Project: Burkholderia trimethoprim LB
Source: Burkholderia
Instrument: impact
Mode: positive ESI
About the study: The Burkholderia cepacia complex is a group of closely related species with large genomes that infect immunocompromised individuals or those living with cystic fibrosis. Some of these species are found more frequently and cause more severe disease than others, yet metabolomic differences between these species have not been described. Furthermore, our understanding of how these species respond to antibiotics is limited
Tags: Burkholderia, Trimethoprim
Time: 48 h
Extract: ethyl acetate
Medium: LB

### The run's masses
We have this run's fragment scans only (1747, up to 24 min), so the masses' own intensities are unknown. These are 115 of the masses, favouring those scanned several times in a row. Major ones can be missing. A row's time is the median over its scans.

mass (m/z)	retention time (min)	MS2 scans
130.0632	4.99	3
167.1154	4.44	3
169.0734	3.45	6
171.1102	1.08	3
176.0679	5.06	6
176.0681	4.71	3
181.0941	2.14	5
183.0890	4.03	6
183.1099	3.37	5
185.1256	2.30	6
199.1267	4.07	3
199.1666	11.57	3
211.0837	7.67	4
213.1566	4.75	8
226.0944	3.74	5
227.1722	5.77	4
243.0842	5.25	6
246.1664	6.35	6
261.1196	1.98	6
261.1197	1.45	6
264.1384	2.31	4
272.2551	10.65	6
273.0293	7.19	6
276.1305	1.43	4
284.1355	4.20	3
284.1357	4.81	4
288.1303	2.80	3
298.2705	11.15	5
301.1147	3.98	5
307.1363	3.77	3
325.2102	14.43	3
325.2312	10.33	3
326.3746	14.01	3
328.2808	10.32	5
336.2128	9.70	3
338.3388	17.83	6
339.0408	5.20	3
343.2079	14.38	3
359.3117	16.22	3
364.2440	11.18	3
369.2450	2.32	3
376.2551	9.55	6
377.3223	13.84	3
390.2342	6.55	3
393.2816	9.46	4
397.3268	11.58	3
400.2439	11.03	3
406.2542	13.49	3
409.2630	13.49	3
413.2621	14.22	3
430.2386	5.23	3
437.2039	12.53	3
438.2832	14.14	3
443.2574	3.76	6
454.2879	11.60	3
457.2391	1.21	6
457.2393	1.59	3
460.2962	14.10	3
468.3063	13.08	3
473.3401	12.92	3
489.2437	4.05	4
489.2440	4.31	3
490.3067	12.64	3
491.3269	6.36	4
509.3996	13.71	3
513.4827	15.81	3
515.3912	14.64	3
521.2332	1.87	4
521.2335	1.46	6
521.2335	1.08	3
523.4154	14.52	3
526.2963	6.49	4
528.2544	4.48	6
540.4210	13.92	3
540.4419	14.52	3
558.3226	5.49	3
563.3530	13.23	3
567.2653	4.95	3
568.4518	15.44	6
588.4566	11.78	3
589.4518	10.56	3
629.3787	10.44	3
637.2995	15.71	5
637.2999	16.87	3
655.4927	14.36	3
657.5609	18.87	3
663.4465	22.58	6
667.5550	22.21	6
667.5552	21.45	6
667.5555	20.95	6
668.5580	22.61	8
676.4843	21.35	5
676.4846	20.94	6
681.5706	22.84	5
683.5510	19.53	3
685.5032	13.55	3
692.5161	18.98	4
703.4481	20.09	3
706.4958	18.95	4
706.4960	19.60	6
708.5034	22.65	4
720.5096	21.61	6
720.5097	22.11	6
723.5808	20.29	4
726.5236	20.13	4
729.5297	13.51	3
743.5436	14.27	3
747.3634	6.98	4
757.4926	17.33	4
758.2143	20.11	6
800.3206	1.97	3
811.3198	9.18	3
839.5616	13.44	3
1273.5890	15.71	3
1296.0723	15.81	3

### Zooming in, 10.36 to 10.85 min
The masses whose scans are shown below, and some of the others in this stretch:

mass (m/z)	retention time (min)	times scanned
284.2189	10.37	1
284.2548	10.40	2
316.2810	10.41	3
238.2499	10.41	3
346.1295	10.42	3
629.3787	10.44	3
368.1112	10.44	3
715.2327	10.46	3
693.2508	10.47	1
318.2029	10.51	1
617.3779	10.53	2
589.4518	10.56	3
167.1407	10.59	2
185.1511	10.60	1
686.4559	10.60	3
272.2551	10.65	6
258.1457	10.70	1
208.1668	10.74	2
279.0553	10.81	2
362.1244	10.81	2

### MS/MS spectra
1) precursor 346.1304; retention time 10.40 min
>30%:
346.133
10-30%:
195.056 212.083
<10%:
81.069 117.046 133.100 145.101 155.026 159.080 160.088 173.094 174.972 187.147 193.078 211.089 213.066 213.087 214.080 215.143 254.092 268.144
Probably not a sample metabolite as such: calcium adduct ion, CaC14H27N2O3Cl+.

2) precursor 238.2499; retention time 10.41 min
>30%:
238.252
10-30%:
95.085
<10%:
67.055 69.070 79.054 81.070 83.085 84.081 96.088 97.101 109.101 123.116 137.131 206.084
C16H32N+; most likely C16H31N as [M+H]+. No structure assigned.
Annotated peaks:
m/z 238.252 precursor
m/z 137.131 C10H17+
m/z 123.116 C9H15+
m/z 109.101 C8H13+
m/z 97.101 C7H13+
m/z 95.085 C7H11+
m/z 84.081 C5H10N+
m/z 83.085 C6H11+
m/z 81.070 C6H9+
m/z 79.054 C6H7+
m/z 69.070 C5H9+
m/z 67.055 C5H7+

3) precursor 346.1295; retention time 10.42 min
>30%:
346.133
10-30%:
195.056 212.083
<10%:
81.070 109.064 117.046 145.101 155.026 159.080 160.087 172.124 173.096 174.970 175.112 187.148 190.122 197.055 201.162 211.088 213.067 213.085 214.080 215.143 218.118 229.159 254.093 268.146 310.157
Probably not a sample metabolite as such: calcium adduct ion, CaC14H27N2O3Cl+.

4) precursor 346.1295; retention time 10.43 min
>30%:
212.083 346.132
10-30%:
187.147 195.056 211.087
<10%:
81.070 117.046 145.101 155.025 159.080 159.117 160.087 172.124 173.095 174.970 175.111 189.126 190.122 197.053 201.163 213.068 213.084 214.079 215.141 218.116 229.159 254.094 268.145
Probably not a sample metabolite as such: calcium adduct ion, CaC14H27N2O3Cl+.

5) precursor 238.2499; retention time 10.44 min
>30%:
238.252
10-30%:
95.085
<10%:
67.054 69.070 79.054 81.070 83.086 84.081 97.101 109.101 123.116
C16H32N+; most likely C16H31N as [M+H]+. No structure assigned.
Annotated peaks:
m/z 238.252 precursor
m/z 123.116 C9H15+
m/z 109.101 C8H13+
m/z 97.101 C7H13+
m/z 95.085 C7H11+
m/z 84.081 C5H10N+
m/z 83.086 C6H11+
m/z 81.070 C6H9+
m/z 79.054 C6H7+
m/z 69.070 C5H9+
m/z 67.054 C5H7+

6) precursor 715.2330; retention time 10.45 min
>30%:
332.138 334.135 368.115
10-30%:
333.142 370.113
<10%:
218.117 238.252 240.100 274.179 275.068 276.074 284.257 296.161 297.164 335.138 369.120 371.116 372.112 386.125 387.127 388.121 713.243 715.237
Not annotated.

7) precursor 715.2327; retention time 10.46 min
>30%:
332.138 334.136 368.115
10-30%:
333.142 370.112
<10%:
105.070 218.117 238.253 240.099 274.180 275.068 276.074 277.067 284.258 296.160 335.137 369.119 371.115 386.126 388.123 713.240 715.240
Not annotated.

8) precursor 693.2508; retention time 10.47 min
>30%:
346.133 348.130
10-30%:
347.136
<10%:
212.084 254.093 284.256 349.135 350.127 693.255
Ranked ion formulas (unconfirmed): C32H41N2O15+, score 0.09.

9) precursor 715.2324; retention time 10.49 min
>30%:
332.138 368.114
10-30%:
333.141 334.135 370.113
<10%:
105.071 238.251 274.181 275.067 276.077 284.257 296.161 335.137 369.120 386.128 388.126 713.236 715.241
Unassigned.

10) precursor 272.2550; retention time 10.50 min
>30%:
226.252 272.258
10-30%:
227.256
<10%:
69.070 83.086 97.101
Tentatively 2-aminohexadecanoic acid, CCCCCCCCCCCCCCC(N)C(=O)O or a related isomer (C16H33NO2, [M+H]+).
Annotated peaks:
m/z 272.258 precursor
m/z 226.252 C15H32N+ loss of CH2O2
m/z 83.086 C6H11+

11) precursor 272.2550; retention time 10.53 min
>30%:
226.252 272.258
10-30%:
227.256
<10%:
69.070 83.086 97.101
Tentatively 2-aminohexadecanoic acid, CCCCCCCCCCCCCCC(N)C(=O)O or a related isomer (C16H33NO2, [M+H]+).
Annotated peaks:
m/z 272.258 precursor
m/z 226.252 C15H32N+ loss of CH2O2
m/z 83.086 C6H11+

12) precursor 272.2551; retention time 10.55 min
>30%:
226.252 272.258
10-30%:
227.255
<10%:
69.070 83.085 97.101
Tentatively 2-aminohexadecanoic acid, CCCCCCCCCCCCCCC(N)C(=O)O or a related isomer (C16H33NO2, [M+H]+).
Annotated peaks:
m/z 272.258 precursor
m/z 226.252 C15H32N+ loss of CH2O2
m/z 83.085 C6H11+

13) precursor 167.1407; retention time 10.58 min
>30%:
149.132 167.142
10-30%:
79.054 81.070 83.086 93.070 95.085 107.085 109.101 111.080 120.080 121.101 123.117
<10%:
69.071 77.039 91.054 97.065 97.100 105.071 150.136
Low-mass fragments fit 123.117 C9H15+, 109.101 C8H13+, 97.100 C7H13+, 93.070 C7H9+.

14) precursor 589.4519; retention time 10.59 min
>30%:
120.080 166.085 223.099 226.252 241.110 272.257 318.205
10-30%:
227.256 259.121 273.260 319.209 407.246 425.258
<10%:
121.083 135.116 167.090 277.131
C35H61N2O5+; most likely C35H60N2O5 as [M+H]+. No structure assigned.
Annotated peaks:
m/z 318.205 C19H28NO3+
m/z 277.131 C18H17N2O+
m/z 272.257 C16H34NO2+
m/z 226.252 C15H32N+
m/z 166.085 C9H12NO2+
m/z 120.080 C8H10N+

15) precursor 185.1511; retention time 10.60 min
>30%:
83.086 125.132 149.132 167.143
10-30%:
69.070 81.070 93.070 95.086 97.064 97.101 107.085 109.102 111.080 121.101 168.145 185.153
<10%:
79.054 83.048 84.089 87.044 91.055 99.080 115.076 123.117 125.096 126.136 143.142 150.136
C11H21O2+; most likely C11H20O2 as [M+H]+. No structure assigned.
Annotated peaks:
m/z 185.153 precursor
m/z 167.143 C11H19O+ loss of H2O
m/z 149.132 C11H17+ loss of 2 H2O
m/z 143.142 C9H19O+ loss of C2H2O
m/z 125.132 C9H17+ loss of C2H4O2
m/z 125.096 C8H13O+ loss of C3H8O
m/z 123.117 C9H15+ loss of C2H6O2
m/z 121.101 C9H13+
m/z 115.076 C6H11O2+ loss of C5H10
m/z 111.080 C7H11O+ loss of C4H10O
m/z 109.102 C8H13+ loss of C3H8O2
m/z 107.085 C8H11+
m/z 99.080 C6H11O+ loss of C5H10O
m/z 97.101 C7H13+ loss of C4H8O2
m/z 97.064 C6H9O+ loss of C5H12O
m/z 95.086 C7H11+ loss of C4H10O2
m/z 93.070 C7H9+
m/z 91.055 C7H7+
m/z 87.044 C4H7O2+ loss of C7H14
m/z 83.086 C6H11+
m/z 83.048 C5H7O+
m/z 81.070 C6H9+
m/z 79.054 C6H7+
m/z 69.070 C5H9+

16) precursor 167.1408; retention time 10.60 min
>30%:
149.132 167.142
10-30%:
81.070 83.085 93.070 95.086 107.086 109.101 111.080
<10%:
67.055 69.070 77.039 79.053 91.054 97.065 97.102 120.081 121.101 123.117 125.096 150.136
Elutes with scan 15, and together they fit one molecule, C11H20O2, as [M+H]+ there and [M+H-H2O]+ here. So this ion is probably C11H19O+.
Annotated peaks:
m/z 167.142 precursor
m/z 149.132 C11H17+ loss of H2O
m/z 125.096 C8H13O+ loss of C3H6
m/z 123.117 C9H15+ loss of C2H4O
m/z 121.101 C9H13+ loss of C2H6O
m/z 111.080 C7H11O+ loss of C4H8
m/z 109.101 C8H13+ loss of C3H6O
m/z 107.086 C8H11+ loss of C3H8O
m/z 97.102 C7H13+ loss of C4H6O
m/z 97.065 C6H9O+ loss of C5H10
m/z 95.086 C7H11+ loss of C4H8O
m/z 93.070 C7H9+ loss of C4H10O
m/z 91.054 C7H7+
m/z 83.085 C6H11+ loss of C5H8O
m/z 81.070 C6H9+ loss of C5H10O
m/z 79.053 C6H7+ loss of C5H12O
m/z 77.039 C6H5+
m/z 69.070 C5H9+ loss of C6H10O
m/z 67.055 C5H7+

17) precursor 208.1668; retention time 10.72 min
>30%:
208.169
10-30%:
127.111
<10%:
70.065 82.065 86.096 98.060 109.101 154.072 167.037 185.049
C13H22NO+; most likely C13H21NO as [M+H]+. No structure assigned.
Annotated peaks:
m/z 208.169 precursor
m/z 127.111 C8H15O+ loss of C5H7N
m/z 109.101 C8H13+ loss of C5H9NO
m/z 98.060 C5H8NO+
m/z 86.096 C5H12N+
m/z 82.065 C5H8N+
m/z 70.065 C4H8N+

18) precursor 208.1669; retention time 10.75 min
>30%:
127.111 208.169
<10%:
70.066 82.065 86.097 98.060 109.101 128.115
C13H22NO+; most likely C13H21NO as [M+H]+. No structure assigned.
Annotated peaks:
m/z 208.169 precursor
m/z 127.111 C8H15O+ loss of C5H7N
m/z 109.101 C8H13+ loss of C5H9NO
m/z 98.060 C5H8NO+
m/z 86.097 C5H12N+
m/z 82.065 C5H8N+
m/z 70.066 C4H8N+

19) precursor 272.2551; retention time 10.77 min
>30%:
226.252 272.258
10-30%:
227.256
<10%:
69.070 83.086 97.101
Tentatively 2-aminohexadecanoic acid, CCCCCCCCCCCCCCC(N)C(=O)O or a related isomer (C16H33NO2, [M+H]+).
Annotated peaks:
m/z 272.258 precursor
m/z 226.252 C15H32N+ loss of CH2O2
m/z 83.086 C6H11+

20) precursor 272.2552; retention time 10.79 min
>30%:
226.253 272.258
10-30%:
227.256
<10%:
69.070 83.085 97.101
Tentatively 2-aminohexadecanoic acid, CCCCCCCCCCCCCCC(N)C(=O)O or a related isomer (C16H33NO2, [M+H]+).
Annotated peaks:
m/z 272.258 precursor
m/z 226.253 C15H32N+ loss of CH2O2
m/z 83.085 C6H11+

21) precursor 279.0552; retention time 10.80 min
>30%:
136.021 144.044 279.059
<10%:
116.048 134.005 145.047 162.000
Best ion formula, uncertain: C16H11N2OS+.
Annotated peaks:
m/z 279.059 precursor
m/z 144.044 C9H6NO+
m/z 136.021 C7H6NS+
m/z 134.005 C7H4NS+

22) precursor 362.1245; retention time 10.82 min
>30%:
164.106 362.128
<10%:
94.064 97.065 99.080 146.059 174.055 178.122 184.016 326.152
Ranked ion formulas (unconfirmed): C18H20NO7+, score 0.60. If C18H20NO7+: assigned ions: 178.122 C11H16NO+, 174.055 C10H8NO2+, 164.106 C10H14NO+, 146.059 C9H8NO+, 99.080 C6H11O+, 97.065 C6H9O+, 94.064 C6H8N+.

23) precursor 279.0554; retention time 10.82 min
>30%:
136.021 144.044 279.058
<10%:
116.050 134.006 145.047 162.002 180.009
Best ion formula, uncertain: C16H11N2OS+.
Annotated peaks:
m/z 279.058 precursor
m/z 144.044 C9H6NO+
m/z 136.021 C7H6NS+
m/z 134.006 C7H4NS+
m/z 116.050 C8H6N+

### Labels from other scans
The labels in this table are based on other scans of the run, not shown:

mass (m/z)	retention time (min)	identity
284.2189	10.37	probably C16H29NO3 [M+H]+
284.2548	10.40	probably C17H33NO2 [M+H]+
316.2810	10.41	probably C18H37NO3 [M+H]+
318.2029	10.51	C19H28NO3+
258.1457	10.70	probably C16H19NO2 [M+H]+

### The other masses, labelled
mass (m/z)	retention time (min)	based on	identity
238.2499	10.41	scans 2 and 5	probably C16H31N [M+H]+
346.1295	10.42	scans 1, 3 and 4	probably a calcium adduct ion
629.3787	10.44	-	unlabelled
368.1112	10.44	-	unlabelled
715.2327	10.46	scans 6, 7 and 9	unlabelled
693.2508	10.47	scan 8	unlabelled
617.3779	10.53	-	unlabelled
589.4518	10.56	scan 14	probably C35H60N2O5 [M+H]+
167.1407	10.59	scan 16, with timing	probably [M+H-H2O]+ of the molecule that gives 185.1511 (C11H20O2)
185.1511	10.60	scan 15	probably C11H20O2 [M+H]+
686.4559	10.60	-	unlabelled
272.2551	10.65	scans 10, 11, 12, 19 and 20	tentatively 2-aminohexadecanoic acid or an isomer, C16H33NO2 [M+H]+
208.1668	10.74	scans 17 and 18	probably C13H21NO [M+H]+
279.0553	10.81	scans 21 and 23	tentatively C16H11N2OS+
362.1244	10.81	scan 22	unlabelled

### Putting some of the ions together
- At 10.60 min, 2 masses probably come from one molecule, C11H20O2: 185.1511 [M+H]+ and 167.1407 [M+H-H2O]+.